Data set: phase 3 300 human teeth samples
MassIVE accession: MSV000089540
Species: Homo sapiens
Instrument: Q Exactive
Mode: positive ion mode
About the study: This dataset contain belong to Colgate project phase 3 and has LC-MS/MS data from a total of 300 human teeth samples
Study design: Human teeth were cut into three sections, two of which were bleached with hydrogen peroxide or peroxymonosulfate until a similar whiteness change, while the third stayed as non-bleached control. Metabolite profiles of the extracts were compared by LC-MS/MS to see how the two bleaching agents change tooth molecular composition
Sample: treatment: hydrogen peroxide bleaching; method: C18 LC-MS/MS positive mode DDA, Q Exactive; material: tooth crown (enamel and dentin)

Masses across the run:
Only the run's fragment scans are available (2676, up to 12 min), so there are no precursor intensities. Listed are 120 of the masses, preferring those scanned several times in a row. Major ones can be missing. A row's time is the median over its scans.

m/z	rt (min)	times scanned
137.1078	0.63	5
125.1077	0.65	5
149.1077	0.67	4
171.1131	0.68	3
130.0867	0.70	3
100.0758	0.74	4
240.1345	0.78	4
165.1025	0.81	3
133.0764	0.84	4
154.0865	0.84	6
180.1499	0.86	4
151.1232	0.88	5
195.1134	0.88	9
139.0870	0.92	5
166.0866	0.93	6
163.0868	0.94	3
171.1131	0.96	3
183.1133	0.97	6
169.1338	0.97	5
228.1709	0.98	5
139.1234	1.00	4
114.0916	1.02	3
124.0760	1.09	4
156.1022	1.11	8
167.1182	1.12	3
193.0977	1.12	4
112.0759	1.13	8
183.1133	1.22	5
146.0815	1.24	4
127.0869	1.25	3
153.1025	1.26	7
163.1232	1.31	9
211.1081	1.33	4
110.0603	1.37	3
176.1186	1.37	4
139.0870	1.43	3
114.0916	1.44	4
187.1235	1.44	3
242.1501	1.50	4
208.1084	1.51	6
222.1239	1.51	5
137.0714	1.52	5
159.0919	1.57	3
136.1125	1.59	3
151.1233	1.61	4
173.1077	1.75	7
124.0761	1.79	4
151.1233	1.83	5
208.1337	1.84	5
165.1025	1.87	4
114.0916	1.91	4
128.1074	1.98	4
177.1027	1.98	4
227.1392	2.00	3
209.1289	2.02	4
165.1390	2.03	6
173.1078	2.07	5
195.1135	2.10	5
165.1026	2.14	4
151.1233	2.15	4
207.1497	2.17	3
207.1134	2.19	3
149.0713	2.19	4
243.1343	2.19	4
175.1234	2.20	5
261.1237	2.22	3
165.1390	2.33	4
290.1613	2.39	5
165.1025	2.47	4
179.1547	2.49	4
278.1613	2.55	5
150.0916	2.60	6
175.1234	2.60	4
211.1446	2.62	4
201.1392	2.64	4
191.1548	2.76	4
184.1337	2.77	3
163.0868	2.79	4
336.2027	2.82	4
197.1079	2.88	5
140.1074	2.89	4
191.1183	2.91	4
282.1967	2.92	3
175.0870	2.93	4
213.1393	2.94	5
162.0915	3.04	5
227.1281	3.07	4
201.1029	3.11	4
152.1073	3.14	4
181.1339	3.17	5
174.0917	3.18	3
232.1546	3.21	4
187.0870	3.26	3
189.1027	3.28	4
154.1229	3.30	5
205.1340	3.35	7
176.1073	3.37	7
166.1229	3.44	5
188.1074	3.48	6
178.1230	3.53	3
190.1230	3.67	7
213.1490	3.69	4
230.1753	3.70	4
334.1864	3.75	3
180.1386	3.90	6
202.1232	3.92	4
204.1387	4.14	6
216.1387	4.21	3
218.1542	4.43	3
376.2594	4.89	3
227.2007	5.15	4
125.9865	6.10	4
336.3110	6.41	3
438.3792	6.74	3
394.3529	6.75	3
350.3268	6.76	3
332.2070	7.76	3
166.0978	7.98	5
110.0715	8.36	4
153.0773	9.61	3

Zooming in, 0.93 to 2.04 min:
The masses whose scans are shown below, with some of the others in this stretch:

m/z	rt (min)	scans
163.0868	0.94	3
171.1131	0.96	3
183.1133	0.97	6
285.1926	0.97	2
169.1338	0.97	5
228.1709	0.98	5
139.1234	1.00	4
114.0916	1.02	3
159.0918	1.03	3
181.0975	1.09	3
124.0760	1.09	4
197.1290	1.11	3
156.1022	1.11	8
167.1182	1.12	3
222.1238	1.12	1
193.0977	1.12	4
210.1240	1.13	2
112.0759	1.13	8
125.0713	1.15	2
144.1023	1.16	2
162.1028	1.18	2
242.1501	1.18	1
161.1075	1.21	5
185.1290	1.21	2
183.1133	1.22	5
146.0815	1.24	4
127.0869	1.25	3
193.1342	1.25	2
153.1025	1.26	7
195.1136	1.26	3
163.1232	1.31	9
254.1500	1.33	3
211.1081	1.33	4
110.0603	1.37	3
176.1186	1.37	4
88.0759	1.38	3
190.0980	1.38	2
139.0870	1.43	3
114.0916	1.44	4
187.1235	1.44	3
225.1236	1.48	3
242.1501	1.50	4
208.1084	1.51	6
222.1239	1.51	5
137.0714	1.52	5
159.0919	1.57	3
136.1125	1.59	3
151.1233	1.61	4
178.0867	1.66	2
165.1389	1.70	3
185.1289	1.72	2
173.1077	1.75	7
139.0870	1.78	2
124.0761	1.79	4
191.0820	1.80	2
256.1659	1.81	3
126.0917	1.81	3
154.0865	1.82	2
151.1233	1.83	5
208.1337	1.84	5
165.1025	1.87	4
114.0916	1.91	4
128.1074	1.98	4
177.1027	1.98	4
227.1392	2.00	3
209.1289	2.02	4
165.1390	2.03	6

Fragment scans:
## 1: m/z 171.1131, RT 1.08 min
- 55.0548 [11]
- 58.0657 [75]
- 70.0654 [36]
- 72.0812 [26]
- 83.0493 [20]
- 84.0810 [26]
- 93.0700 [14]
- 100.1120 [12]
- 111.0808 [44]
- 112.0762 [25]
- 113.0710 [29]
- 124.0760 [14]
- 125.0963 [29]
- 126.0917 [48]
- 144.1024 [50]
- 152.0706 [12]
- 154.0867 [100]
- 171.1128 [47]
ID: The ion is C8H15N2O2+. Estimated probability 1.00.
Peak assignments: 171.1128 C8H15N2O2+ (precursor); 154.0867 C8H12NO2+ (loss of NH3); 144.1024 C7H14NO2+ (loss of HCN); 126.0917 C7H12NO+ (loss of CH3NO); 124.0760 C7H10NO+ (loss of CH5NO); 113.0710 C5H9N2O+ (loss of C3H6O); 112.0762 C6H10NO+ (loss of C2H5NO); 111.0808 C7H11O+ (loss of CH4N2O); 100.1120 C6H14N+ (loss of C2HNO2); 93.0700 C7H9+ (loss of CH6N2O2); 84.0810 C5H10N+ (loss of C3H5NO2); 83.0493 C5H7O+ (loss of C3H8N2O); 72.0812 C4H10N+ (loss of C4H5NO2); 70.0654 C4H8N+ (loss of C4H7NO2); 58.0657 C3H8N+ (loss of C5H7NO2); 55.0548 C4H7+ (loss of C4H8N2O2)

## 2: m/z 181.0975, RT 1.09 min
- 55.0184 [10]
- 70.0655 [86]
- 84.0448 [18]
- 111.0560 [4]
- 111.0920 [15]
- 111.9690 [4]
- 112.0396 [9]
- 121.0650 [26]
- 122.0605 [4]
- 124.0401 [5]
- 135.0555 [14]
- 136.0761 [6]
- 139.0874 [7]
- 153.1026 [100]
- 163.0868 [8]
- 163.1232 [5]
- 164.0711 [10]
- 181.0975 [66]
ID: The ion is C9H13N2O2+. Estimated probability 0.99.
Peak assignments: 181.0975 C9H13N2O2+ (precursor); 164.0711 C9H10NO2+ (loss of NH3); 163.0868 C9H11N2O+ (loss of H2O); 153.1026 C8H13N2O+ (loss of CO); 139.0874 C7H11N2O+ (loss of C2H2O); 136.0761 C8H10NO+ (loss of CH3NO); 135.0555 C7H7N2O+ (loss of C2H6O); 124.0401 C6H6NO2+ (loss of C3H7N); 122.0605 C7H8NO+ (loss of C2H5NO); 121.0650 C8H9O+ (loss of CH4N2O); 112.0396 C5H6NO2+ (loss of C4H7N); 111.0920 C6H11N2+ (loss of C3H2O2); 84.0448 C4H6NO+ (loss of C5H7NO); 70.0655 C4H8N+ (loss of C5H5NO2); 55.0184 C3H3O+ (loss of C6H10N2O)

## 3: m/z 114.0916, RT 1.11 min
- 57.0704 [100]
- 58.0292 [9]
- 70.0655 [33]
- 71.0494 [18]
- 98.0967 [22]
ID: The ion is C6H12NO+. Estimated probability 0.99.
Peak assignments: 71.0494 C4H7O+ (loss of C2H5N); 70.0655 C4H8N+ (loss of C2H4O); 58.0292 C2H4NO+ (loss of C4H8); 57.0704 C4H9+ (loss of C2H3NO)

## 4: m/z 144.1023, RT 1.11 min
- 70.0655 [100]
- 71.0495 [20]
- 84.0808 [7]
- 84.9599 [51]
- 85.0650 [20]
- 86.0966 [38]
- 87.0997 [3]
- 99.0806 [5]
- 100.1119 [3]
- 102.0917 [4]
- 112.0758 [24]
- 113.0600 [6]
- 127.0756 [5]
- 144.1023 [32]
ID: The ion is C7H14NO2+. Estimated probability 0.95.
Peak assignments: 144.1023 C7H14NO2+ (precursor); 127.0756 C7H11O2+ (loss of NH3); 113.0600 C6H9O2+ (loss of CH5N); 112.0758 C6H10NO+ (loss of CH4O); 102.0917 C5H12NO+ (loss of C2H2O); 99.0806 C6H11O+ (loss of CH3NO); 86.0966 C5H12N+ (loss of C2H2O2); 85.0650 C5H9O+ (loss of C2H5NO); 84.0808 C5H10N+ (loss of C2H4O2); 71.0495 C4H7O+ (loss of C3H7NO); 70.0655 C4H8N+ (loss of C3H6O2)

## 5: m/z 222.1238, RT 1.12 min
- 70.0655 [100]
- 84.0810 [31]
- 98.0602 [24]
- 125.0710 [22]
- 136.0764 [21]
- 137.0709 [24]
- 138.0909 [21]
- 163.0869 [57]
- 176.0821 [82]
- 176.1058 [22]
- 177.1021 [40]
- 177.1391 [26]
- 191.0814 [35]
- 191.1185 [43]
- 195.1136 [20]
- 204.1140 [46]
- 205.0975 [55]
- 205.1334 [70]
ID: The ion is C11H16N3O2+. Estimated probability 0.94.
Peak assignments: 205.0975 C11H13N2O2+ (loss of NH3); 204.1140 C11H14N3O+ (loss of H2O); 195.1136 C10H15N2O2+ (loss of HCN); 191.0814 C10H11N2O2+ (loss of CH5N); 177.1021 C10H13N2O+ (loss of CH3NO); 176.0821 C9H10N3O+ (loss of C2H6O); 163.0869 C9H11N2O+ (loss of C2H5NO); 138.0909 C8H12NO+ (loss of C3H4N2O); 137.0709 C7H9N2O+ (loss of C4H7NO); 136.0764 C8H10NO+ (loss of C3H6N2O); 125.0710 C6H9N2O+ (loss of C5H7NO); 98.0602 C5H8NO+ (loss of C6H8N2O); 84.0810 C5H10N+ (loss of C6H6N2O2); 70.0655 C4H8N+ (loss of C7H8N2O2)

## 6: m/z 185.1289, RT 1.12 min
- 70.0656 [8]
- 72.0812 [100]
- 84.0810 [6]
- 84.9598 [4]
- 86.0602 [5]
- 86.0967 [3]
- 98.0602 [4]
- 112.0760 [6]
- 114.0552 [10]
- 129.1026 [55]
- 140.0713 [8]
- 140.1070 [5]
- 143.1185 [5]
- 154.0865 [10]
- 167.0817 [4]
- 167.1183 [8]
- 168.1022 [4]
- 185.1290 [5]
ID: The ion is C9H17N2O2+. Estimated probability 0.99.
Peak assignments: 185.1290 C9H17N2O2+ (precursor); 167.1183 C9H15N2O+ (loss of H2O); 154.0865 C8H12NO2+ (loss of CH5N); 143.1185 C7H15N2O+ (loss of C2H2O); 140.1070 C8H14NO+ (loss of CH3NO); 140.0713 C7H10NO2+ (loss of C2H7N); 129.1026 C6H13N2O+ (loss of C3H4O); 114.0552 C5H8NO2+ (loss of C4H9N); 112.0760 C6H10NO+ (loss of C3H7NO); 86.0602 C4H8NO+ (loss of C5H9NO); 84.0810 C5H10N+ (loss of C4H7NO2); 72.0812 C4H10N+ (loss of C5H7NO2); 70.0656 C4H8N+ (loss of C5H9NO2)

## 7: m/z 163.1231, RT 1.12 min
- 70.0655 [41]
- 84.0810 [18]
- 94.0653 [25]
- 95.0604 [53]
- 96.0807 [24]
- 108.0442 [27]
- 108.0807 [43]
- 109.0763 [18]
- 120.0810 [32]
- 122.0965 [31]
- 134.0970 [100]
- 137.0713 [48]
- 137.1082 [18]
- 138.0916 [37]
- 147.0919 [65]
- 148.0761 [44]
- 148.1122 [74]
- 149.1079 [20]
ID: The ion is C10H15N2+. Estimated probability 0.97.
Peak assignments: 149.1079 C9H13N2+ (loss of CH2); 147.0919 C9H11N2+ (loss of CH4); 137.1082 C8H13N2+ (loss of C2H2); 134.0970 C9H12N+ (loss of CH3N); 122.0965 C8H12N+ (loss of C2H3N); 120.0810 C8H10N+ (loss of C2H5N); 109.0763 C6H9N2+ (loss of C4H6); 108.0807 C7H10N+ (loss of C3H5N); 96.0807 C6H10N+ (loss of C4H5N); 95.0604 C5H7N2+ (loss of C5H8); 94.0653 C6H8N+ (loss of C4H7N); 84.0810 C5H10N+ (loss of C5H5N); 70.0655 C4H8N+ (loss of C6H7N)

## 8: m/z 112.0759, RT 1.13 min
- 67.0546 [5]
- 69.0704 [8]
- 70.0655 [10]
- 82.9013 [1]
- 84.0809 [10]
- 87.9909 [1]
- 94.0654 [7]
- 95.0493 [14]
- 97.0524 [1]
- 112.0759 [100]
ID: The ion is C6H10NO+. Estimated probability 1.00.
Peak assignments: 112.0759 C6H10NO+ (precursor); 95.0493 C6H7O+ (loss of NH3); 94.0654 C6H8N+ (loss of H2O); 84.0809 C5H10N+ (loss of CO); 70.0655 C4H8N+ (loss of C2H2O); 69.0704 C5H9+ (loss of HNCO); 67.0546 C5H7+ (loss of CH3NO)

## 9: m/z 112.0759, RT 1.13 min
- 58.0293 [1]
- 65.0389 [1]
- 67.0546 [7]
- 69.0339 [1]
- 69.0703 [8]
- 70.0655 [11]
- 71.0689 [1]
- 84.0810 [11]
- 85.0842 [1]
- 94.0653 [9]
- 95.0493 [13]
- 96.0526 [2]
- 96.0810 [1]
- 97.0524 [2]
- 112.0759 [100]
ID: The ion is C6H10NO+. Estimated probability 1.00.
Peak assignments: 112.0759 C6H10NO+ (precursor); 95.0493 C6H7O+ (loss of NH3); 94.0653 C6H8N+ (loss of H2O); 84.0810 C5H10N+ (loss of CO); 70.0655 C4H8N+ (loss of C2H2O); 69.0703 C5H9+ (loss of HNCO); 69.0339 C4H5O+ (loss of C2H5N); 67.0546 C5H7+ (loss of CH3NO); 65.0389 C5H5+ (loss of CH5NO); 58.0293 C2H4NO+ (loss of C4H6)

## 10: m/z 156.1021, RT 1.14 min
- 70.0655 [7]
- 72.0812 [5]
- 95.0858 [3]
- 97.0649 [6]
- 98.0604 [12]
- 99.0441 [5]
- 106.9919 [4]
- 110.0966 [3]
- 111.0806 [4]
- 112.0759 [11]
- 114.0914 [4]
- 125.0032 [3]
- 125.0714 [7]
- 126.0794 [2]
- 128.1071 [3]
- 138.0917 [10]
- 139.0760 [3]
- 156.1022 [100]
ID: The ion is C8H14NO2+. Estimated probability 0.99.
Peak assignments: 156.1022 C8H14NO2+ (precursor); 139.0760 C8H11O2+ (loss of NH3); 138.0917 C8H12NO+ (loss of H2O); 128.1071 C7H14NO+ (loss of CO); 114.0914 C6H12NO+ (loss of C2H2O); 112.0759 C6H10NO+ (loss of C2H4O); 111.0806 C7H11O+ (loss of CH3NO); 110.0966 C7H12N+ (loss of CH2O2); 99.0441 C5H7O2+ (loss of C3H7N); 98.0604 C5H8NO+ (loss of C3H6O); 97.0649 C6H9O+ (loss of C2H5NO); 95.0858 C7H11+ (loss of CH3NO2); 72.0812 C4H10N+ (loss of C4H4O2); 70.0655 C4H8N+ (loss of C4H6O2)

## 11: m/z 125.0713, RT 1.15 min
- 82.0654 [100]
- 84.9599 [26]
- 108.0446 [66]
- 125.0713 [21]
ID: Ion C6H9N2O+, likely [M+H]+ of C6H8N2O; structure open. Estimated probability 0.98.
Peak assignments: 125.0713 C6H9N2O+ (precursor); 108.0446 C6H6NO+ (loss of NH3); 82.0654 C5H8N+ (loss of HNCO)
Candidates for C6H8N2O [M+H]+, with the chance of each: 1-methylpyrrole-2-carboxamide, Cn1cccc1C(N)=O, p=0.05; 4-methyl-1H-pyrrole-3-carboxamide, Cc1c[nH]cc1C(N)=O, p=0.05; other, p=0.90

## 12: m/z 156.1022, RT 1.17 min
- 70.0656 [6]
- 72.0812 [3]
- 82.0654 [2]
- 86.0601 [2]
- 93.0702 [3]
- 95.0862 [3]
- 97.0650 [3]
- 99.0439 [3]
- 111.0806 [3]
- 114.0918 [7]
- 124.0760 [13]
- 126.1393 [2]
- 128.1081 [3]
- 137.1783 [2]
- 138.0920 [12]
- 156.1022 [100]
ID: The ion is C8H14NO2+. Estimated probability 1.00.
Peak assignments: 156.1022 C8H14NO2+ (precursor); 138.0920 C8H12NO+ (loss of H2O); 128.1081 C7H14NO+ (loss of CO); 124.0760 C7H10NO+ (loss of CH4O); 114.0918 C6H12NO+ (loss of C2H2O); 111.0806 C7H11O+ (loss of CH3NO); 99.0439 C5H7O2+ (loss of C3H7N); 97.0650 C6H9O+ (loss of C2H5NO); 95.0862 C7H11+ (loss of CH3NO2); 93.0702 C7H9+ (loss of CH5NO2); 86.0601 C4H8NO+ (loss of C4H6O); 82.0654 C5H8N+ (loss of C3H6O2); 72.0812 C4H10N+ (loss of C4H4O2); 70.0656 C4H8N+ (loss of C4H6O2)

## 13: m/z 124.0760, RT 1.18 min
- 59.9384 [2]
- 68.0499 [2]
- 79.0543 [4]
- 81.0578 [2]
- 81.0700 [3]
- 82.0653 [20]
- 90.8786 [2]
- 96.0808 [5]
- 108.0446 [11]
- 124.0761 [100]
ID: The ion is C7H10NO+. Estimated probability 1.00.
Peak assignments: 124.0761 C7H10NO+ (precursor); 108.0446 C6H6NO+ (loss of CH4); 96.0808 C6H10N+ (loss of CO); 82.0653 C5H8N+ (loss of C2H2O); 81.0700 C6H9+ (loss of HNCO); 79.0543 C6H7+ (loss of CH3NO); 68.0499 C4H6N+ (loss of C3H4O)

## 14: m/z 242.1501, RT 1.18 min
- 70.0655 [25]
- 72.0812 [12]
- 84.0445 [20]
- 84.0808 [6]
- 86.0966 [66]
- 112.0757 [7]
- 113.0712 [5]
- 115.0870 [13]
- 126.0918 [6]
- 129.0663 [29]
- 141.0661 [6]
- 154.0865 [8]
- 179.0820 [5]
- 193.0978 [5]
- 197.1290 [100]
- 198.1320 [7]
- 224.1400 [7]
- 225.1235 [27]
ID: Ion C11H20N3O3+, likely [M+H]+ of C11H19N3O3; structure open. Estimated probability 0.70.
Peak assignments: 225.1235 C11H17N2O3+ (loss of NH3); 224.1400 C11H18N3O2+ (loss of H2O); 197.1290 C10H17N2O2+ (loss of CH3NO); 193.0978 C10H13N2O2+; 179.0820 C9H11N2O2+; 154.0865 C8H12NO2+ (loss of C3H8N2O); 141.0661 C6H9N2O2+ (loss of C5H11NO); 129.0663 C5H9N2O2+ (loss of C6H11NO); 126.0918 C7H12NO+ (loss of C4H8N2O2); 115.0870 C5H11N2O+ (loss of C6H9NO2); 113.0712 C5H9N2O+ (loss of C6H11NO2); 112.0757 C6H10NO+ (loss of C5H10N2O2); 86.0966 C5H12N+ (loss of C6H8N2O3); 84.0808 C5H10N+ (loss of C6H10N2O3); 84.0445 C4H6NO+ (loss of C7H14N2O2); 72.0812 C4H10N+ (loss of C7H10N2O3); 70.0655 C4H8N+ (loss of C7H12N2O3)
Candidates for C11H19N3O3 [M+H]+, with the chance of each: CC(C)CC1NC(=O)C(CCC(N)=O)NC1=O, p=0.50; CC(C)CC(NC(=O)C1CCC(=O)N1)C(N)=O, p=0.14; other, p=0.36

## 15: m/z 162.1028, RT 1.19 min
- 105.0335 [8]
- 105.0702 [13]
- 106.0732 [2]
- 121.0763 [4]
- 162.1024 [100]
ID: The ion is C9H12N3+. Estimated probability 0.97.
Peak assignments: 162.1024 C9H12N3+ (precursor); 121.0763 C7H9N2+ (loss of C2H3N); 105.0702 C8H9+ (loss of CH3N3)

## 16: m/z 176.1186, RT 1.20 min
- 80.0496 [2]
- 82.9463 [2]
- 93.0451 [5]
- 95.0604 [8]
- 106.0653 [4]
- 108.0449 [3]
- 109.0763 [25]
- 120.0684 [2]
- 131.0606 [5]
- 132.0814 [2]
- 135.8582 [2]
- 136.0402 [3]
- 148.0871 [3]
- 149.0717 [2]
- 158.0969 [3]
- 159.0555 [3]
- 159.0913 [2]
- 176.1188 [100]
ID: The ion is C10H14N3+. Estimated probability 0.96.
Peak assignments: 176.1188 C10H14N3+ (precursor); 159.0913 C10H11N2+ (loss of NH3); 148.0871 C8H10N3+ (loss of C2H4); 132.0814 C9H10N+ (loss of CH4N2); 131.0606 C8H7N2+ (loss of C2H7N); 109.0763 C6H9N2+ (loss of C4H5N); 106.0653 C7H8N+ (loss of C3H6N2); 95.0604 C5H7N2+ (loss of C5H7N); 93.0451 C5H5N2+ (loss of C5H9N); 80.0496 C5H6N+ (loss of C5H8N2)

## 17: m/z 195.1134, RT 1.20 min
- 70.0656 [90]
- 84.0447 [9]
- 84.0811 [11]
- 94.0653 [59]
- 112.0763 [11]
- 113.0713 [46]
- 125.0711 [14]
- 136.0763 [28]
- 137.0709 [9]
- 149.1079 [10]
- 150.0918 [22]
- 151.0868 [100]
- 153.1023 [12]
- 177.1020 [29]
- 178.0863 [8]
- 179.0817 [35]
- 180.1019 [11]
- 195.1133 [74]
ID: The ion is C10H15N2O2+. Estimated probability 0.91.
Peak assignments: 195.1133 C10H15N2O2+ (precursor); 179.0817 C9H11N2O2+ (loss of CH4); 178.0863 C10H12NO2+ (loss of NH3); 177.1020 C10H13N2O+ (loss of H2O); 153.1023 C8H13N2O+ (loss of C2H2O); 151.0868 C8H11N2O+ (loss of C2H4O); 150.0918 C9H12NO+ (loss of CH3NO); 149.1079 C9H13N2+ (loss of CH2O2); 137.0709 C7H9N2O+ (loss of C3H6O); 136.0763 C8H10NO+ (loss of C2H5NO); 125.0711 C6H9N2O+ (loss of C4H6O); 113.0713 C5H9N2O+ (loss of C5H6O); 112.0763 C6H10NO+ (loss of C4H5NO); 94.0653 C6H8N+ (loss of C4H7NO2); 84.0811 C5H10N+ (loss of C5H5NO2); 84.0447 C4H6NO+ (loss of C6H9NO); 70.0656 C4H8N+ (loss of C6H7NO2)

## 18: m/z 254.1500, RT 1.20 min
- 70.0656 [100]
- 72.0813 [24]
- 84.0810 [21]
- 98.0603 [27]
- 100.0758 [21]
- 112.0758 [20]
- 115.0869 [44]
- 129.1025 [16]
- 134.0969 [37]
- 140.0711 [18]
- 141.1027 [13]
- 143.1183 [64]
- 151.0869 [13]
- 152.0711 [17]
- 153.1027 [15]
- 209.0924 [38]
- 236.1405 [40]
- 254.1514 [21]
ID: The ion is C12H20N3O3+. Estimated probability 0.93.
Peak assignments: 254.1514 C12H20N3O3+ (precursor); 236.1405 C12H18N3O2+ (loss of H2O); 209.0924 C10H13N2O3+ (loss of C2H7N); 153.1027 C8H13N2O+ (loss of C4H7NO2); 152.0711 C8H10NO2+ (loss of C4H10N2O); 151.0869 C8H11N2O+ (loss of C4H9NO2); 143.1183 C7H15N2O+ (loss of C5H5NO2); 141.1027 C7H13N2O+ (loss of C5H7NO2); 140.0711 C7H10NO2+ (loss of C5H10N2O); 134.0969 C9H12N+ (loss of C3H8N2O3); 129.1025 C6H13N2O+ (loss of C6H7NO2); 115.0869 C5H11N2O+ (loss of C7H9NO2); 112.0758 C6H10NO+ (loss of C6H10N2O2); 100.0758 C5H10NO+ (loss of C7H10N2O2); 98.0603 C5H8NO+ (loss of C7H12N2O2); 84.0810 C5H10N+ (loss of C7H10N2O3); 72.0813 C4H10N+ (loss of C8H10N2O3); 70.0656 C4H8N+ (loss of C8H12N2O3)

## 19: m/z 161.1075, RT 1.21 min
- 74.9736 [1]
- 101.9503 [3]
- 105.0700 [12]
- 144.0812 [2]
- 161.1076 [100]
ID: Ion C10H13N2+, likely [M+H]+ of C10H12N2; structure open. Estimated probability 0.93.
Peak assignments: 161.1076 C10H13N2+ (precursor); 144.0812 C10H10N+ (loss of NH3); 105.0700 C8H9+ (loss of C2H4N2)

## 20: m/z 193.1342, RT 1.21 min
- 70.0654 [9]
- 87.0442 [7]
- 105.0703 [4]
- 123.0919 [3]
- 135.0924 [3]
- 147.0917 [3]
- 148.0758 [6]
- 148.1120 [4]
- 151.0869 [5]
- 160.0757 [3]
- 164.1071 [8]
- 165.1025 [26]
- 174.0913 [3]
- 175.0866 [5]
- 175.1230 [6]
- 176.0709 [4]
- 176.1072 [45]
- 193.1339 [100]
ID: The ion is C11H17N2O+. Estimated probability 0.96.
Peak assignments: 193.1339 C11H17N2O+ (precursor); 176.1072 C11H14NO+ (loss of NH3); 175.1230 C11H15N2+ (loss of H2O); 165.1025 C9H13N2O+ (loss of C2H4); 164.1071 C10H14NO+ (loss of CH3N); 151.0869 C8H11N2O+ (loss of C3H6); 148.1120 C10H14N+ (loss of CH3NO); 148.0758 C9H10NO+ (loss of C2H7N); 147.0917 C9H11N2+ (loss of C2H6O); 135.0924 C8H11N2+ (loss of C3H6O); 123.0919 C7H11N2+ (loss of C4H6O); 105.0703 C8H9+ (loss of C3H8N2O); 70.0654 C4H8N+ (loss of C7H9NO)

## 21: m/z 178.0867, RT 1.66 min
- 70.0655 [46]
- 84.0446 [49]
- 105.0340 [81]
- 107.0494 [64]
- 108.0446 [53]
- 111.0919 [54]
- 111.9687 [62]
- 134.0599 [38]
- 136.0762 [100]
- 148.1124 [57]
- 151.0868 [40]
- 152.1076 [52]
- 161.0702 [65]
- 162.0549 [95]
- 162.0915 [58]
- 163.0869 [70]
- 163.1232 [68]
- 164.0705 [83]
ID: The ion is C10H12NO2+. This scan alone may not settle the call. Estimated probability 0.95.
Peak assignments: 164.0705 C9H10NO2+ (loss of CH2); 162.0549 C9H8NO2+ (loss of CH4); 136.0762 C8H10NO+ (loss of C2H2O); 134.0599 C8H8NO+ (loss of C2H4O); 108.0446 C6H6NO+ (loss of C4H6O); 107.0494 C7H7O+ (loss of C3H5NO); 105.0340 C7H5O+ (loss of C3H7NO); 84.0446 C4H6NO+ (loss of C6H6O); 70.0655 C4H8N+ (loss of C6H4O2)

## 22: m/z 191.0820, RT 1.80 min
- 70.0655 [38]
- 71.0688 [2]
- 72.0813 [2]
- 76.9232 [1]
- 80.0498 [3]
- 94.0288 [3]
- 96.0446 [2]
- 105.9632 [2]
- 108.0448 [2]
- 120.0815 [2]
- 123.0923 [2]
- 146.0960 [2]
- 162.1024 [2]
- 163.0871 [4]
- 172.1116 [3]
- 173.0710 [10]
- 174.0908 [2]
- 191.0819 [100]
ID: The ion is C10H11N2O2+. Estimated probability 0.96.
Peak assignments: 191.0819 C10H11N2O2+ (precursor); 173.0710 C10H9N2O+ (loss of H2O); 163.0871 C9H11N2O+ (loss of CO); 120.0815 C8H10N+ (loss of C2HNO2); 108.0448 C6H6NO+ (loss of C4H5NO); 96.0446 C5H6NO+ (loss of C5H5NO); 94.0288 C5H4NO+ (loss of C5H7NO); 80.0498 C5H6N+ (loss of C5H5NO2); 70.0655 C4H8N+ (loss of C6H3NO2)

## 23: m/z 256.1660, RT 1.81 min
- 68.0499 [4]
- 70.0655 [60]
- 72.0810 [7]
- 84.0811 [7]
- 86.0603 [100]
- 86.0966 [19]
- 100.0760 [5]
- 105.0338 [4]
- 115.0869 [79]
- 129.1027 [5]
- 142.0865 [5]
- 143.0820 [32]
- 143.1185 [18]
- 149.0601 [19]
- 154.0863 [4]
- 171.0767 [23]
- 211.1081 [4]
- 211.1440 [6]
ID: Tentative composition C12H22N3O3+. Estimated probability 0.82.
Peak assignments: 211.1440 C11H19N2O2+ (loss of CH3NO); 171.0767 C7H11N2O3+ (loss of C5H11N); 149.0601 C9H9O2+; 143.1185 C7H15N2O+ (loss of C5H7NO2); 143.0820 C6H11N2O2+ (loss of C6H11NO); 142.0865 C7H12NO2+ (loss of C5H10N2O); 129.1027 C6H13N2O+ (loss of C6H9NO2); 115.0869 C5H11N2O+ (loss of C7H11NO2); 105.0338 C7H5O+; 100.0760 C5H10NO+ (loss of C7H12N2O2); 86.0966 C5H12N+ (loss of C7H10N2O3); 86.0603 C4H8NO+ (loss of C8H14N2O2); 84.0811 C5H10N+ (loss of C7H12N2O3); 72.0810 C4H10N+ (loss of C8H12N2O3); 70.0655 C4H8N+ (loss of C8H14N2O3)

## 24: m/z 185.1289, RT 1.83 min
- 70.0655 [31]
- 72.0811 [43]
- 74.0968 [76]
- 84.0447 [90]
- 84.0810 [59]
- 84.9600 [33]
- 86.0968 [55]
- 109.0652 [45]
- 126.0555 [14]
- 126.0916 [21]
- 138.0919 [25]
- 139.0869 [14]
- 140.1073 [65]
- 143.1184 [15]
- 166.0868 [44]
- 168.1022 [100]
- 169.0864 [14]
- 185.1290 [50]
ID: The ion is C9H17N2O2+. Estimated probability 0.97.
Peak assignments: 185.1290 C9H17N2O2+ (precursor); 168.1022 C9H14NO2+ (loss of NH3); 143.1184 C7H15N2O+ (loss of C2H2O); 140.1073 C8H14NO+ (loss of CH3NO); 139.0869 C7H11N2O+ (loss of C2H6O); 138.0919 C8H12NO+ (loss of CH5NO); 126.0916 C7H12NO+ (loss of C2H5NO); 126.0555 C6H8NO2+ (loss of C3H9N); 109.0652 C7H9O+ (loss of C2H8N2O); 86.0968 C5H12N+ (loss of C4H5NO2); 84.0810 C5H10N+ (loss of C4H7NO2); 84.0447 C4H6NO+ (loss of C5H11NO); 74.0968 C4H12N+ (loss of C5H5NO2); 72.0811 C4H10N+ (loss of C5H7NO2); 70.0655 C4H8N+ (loss of C5H9NO2)

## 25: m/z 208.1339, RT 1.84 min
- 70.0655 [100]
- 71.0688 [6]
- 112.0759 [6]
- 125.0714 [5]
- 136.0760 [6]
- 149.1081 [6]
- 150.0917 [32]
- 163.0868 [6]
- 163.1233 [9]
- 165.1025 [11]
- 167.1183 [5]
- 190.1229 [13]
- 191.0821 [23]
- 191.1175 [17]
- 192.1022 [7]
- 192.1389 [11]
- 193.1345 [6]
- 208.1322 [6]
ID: The ion is C12H18NO2+. Estimated probability 0.99.
Peak assignments: 208.1322 C12H18NO2+ (precursor); 192.1022 C11H14NO2+ (loss of CH4); 190.1229 C12H16NO+ (loss of H2O); 150.0917 C9H12NO+ (loss of C3H6O); 136.0760 C8H10NO+ (loss of C4H8O); 112.0759 C6H10NO+ (loss of C6H8O); 70.0655 C4H8N+ (loss of C8H10O2)

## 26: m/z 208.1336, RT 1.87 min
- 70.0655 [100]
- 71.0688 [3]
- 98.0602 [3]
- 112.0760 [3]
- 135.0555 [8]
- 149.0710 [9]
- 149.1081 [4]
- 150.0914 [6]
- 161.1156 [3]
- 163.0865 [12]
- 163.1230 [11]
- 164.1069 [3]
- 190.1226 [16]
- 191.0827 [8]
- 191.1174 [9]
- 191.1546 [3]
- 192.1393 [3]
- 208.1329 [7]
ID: The ion is C12H18NO2+. Estimated probability 0.99.
Peak assignments: 208.1329 C12H18NO2+ (precursor); 190.1226 C12H16NO+ (loss of H2O); 150.0914 C9H12NO+ (loss of C3H6O); 70.0655 C4H8N+ (loss of C8H10O2)

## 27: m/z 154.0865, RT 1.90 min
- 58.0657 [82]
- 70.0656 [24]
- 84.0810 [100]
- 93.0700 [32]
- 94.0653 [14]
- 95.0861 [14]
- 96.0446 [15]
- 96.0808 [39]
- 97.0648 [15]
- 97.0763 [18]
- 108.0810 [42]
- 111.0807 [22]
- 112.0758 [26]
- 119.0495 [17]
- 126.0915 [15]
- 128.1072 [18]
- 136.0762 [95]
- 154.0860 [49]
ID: The ion is C8H12NO2+. Estimated probability 1.00.
Peak assignments: 154.0860 C8H12NO2+ (precursor); 136.0762 C8H10NO+ (loss of H2O); 126.0915 C7H12NO+ (loss of CO); 119.0495 C8H7O+ (loss of H2O + NH3); 112.0758 C6H10NO+ (loss of C2H2O); 111.0807 C7H11O+ (loss of HNCO); 108.0810 C7H10N+ (loss of CH2O2); 97.0648 C6H9O+ (loss of C2H3NO); 96.0808 C6H10N+ (loss of C2H2O2); 96.0446 C5H6NO+ (loss of C3H6O); 95.0861 C7H11+ (loss of CHNO2); 94.0653 C6H8N+ (loss of C2H4O2); 93.0700 C7H9+ (loss of CH3NO2); 84.0810 C5H10N+ (loss of C3H2O2); 70.0656 C4H8N+ (loss of C4H4O2); 58.0657 C3H8N+ (loss of C5H4O2)

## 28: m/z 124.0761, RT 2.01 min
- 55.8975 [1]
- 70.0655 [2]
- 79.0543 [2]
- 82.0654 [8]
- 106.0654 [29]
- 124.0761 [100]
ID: Ion C7H10NO+, likely [M+H]+ of C7H9NO; structure open. Estimated probability 0.90.
Peak assignments: 124.0761 C7H10NO+ (precursor); 106.0654 C7H8N+ (loss of H2O); 82.0654 C5H8N+ (loss of C2H2O); 79.0543 C6H7+ (loss of CH3NO); 70.0655 C4H8N+ (loss of C3H2O)
Candidates for C7H9NO [M+H]+, with the chance of each: 1-(2,3-dihydropyridin-5-yl)ethanone, CC(=O)C1=CCCN=C1, p=0.10; 2,3,5,6-tetrahydropyrrolizin-1-one, O=C1CCN2CCC=C12, p=0.07; other, p=0.83

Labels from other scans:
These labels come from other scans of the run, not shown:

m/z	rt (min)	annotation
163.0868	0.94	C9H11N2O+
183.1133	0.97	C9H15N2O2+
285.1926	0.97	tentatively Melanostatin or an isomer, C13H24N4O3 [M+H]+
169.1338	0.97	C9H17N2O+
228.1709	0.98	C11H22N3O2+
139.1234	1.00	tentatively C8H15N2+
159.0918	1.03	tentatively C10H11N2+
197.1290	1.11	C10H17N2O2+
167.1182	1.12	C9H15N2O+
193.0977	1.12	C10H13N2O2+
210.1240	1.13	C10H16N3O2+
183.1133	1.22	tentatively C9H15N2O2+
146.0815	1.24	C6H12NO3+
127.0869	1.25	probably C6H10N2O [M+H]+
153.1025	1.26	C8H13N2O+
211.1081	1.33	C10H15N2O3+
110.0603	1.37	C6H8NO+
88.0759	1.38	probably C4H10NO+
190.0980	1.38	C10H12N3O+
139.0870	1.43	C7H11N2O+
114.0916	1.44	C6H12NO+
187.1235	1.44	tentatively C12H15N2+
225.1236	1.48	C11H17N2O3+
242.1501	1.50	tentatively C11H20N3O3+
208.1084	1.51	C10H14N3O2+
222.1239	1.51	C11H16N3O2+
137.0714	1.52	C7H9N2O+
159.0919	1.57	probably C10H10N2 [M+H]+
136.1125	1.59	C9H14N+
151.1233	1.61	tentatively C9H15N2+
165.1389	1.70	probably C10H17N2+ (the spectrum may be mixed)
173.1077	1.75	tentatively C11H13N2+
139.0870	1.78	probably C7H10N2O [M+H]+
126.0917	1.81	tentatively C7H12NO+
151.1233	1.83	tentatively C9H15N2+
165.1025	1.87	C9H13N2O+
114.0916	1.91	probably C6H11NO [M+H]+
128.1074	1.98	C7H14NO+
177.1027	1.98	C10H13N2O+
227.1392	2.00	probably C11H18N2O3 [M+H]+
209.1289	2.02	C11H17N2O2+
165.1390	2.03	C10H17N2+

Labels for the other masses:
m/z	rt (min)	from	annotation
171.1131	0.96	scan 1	C8H15N2O2+
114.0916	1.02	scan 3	C6H12NO+
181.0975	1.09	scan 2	C9H13N2O2+
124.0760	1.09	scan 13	C7H10NO+
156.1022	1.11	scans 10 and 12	C8H14NO2+
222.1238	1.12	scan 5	C11H16N3O2+
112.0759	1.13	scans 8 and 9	C6H10NO+
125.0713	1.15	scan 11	probably C6H8N2O [M+H]+
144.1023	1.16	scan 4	C7H14NO2+
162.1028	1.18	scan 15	C9H12N3+
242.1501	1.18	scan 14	probably C11H19N3O3 [M+H]+
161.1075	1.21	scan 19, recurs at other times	probably C10H12N2 [M+H]+ (perhaps background, or a peak's tail)
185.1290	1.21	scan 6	C9H17N2O2+
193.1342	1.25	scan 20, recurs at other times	C11H17N2O+ (perhaps background, or a peak's tail)
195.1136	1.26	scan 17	C10H15N2O2+
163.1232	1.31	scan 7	C10H15N2+
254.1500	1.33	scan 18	C12H20N3O3+
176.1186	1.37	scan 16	C10H14N3+
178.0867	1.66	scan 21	probably C10H12NO2+
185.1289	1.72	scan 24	C9H17N2O2+
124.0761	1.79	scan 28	probably C7H9NO [M+H]+
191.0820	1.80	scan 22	C10H11N2O2+
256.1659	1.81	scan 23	tentatively C12H22N3O3+
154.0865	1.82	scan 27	C8H12NO2+
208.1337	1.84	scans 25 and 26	C12H18NO2+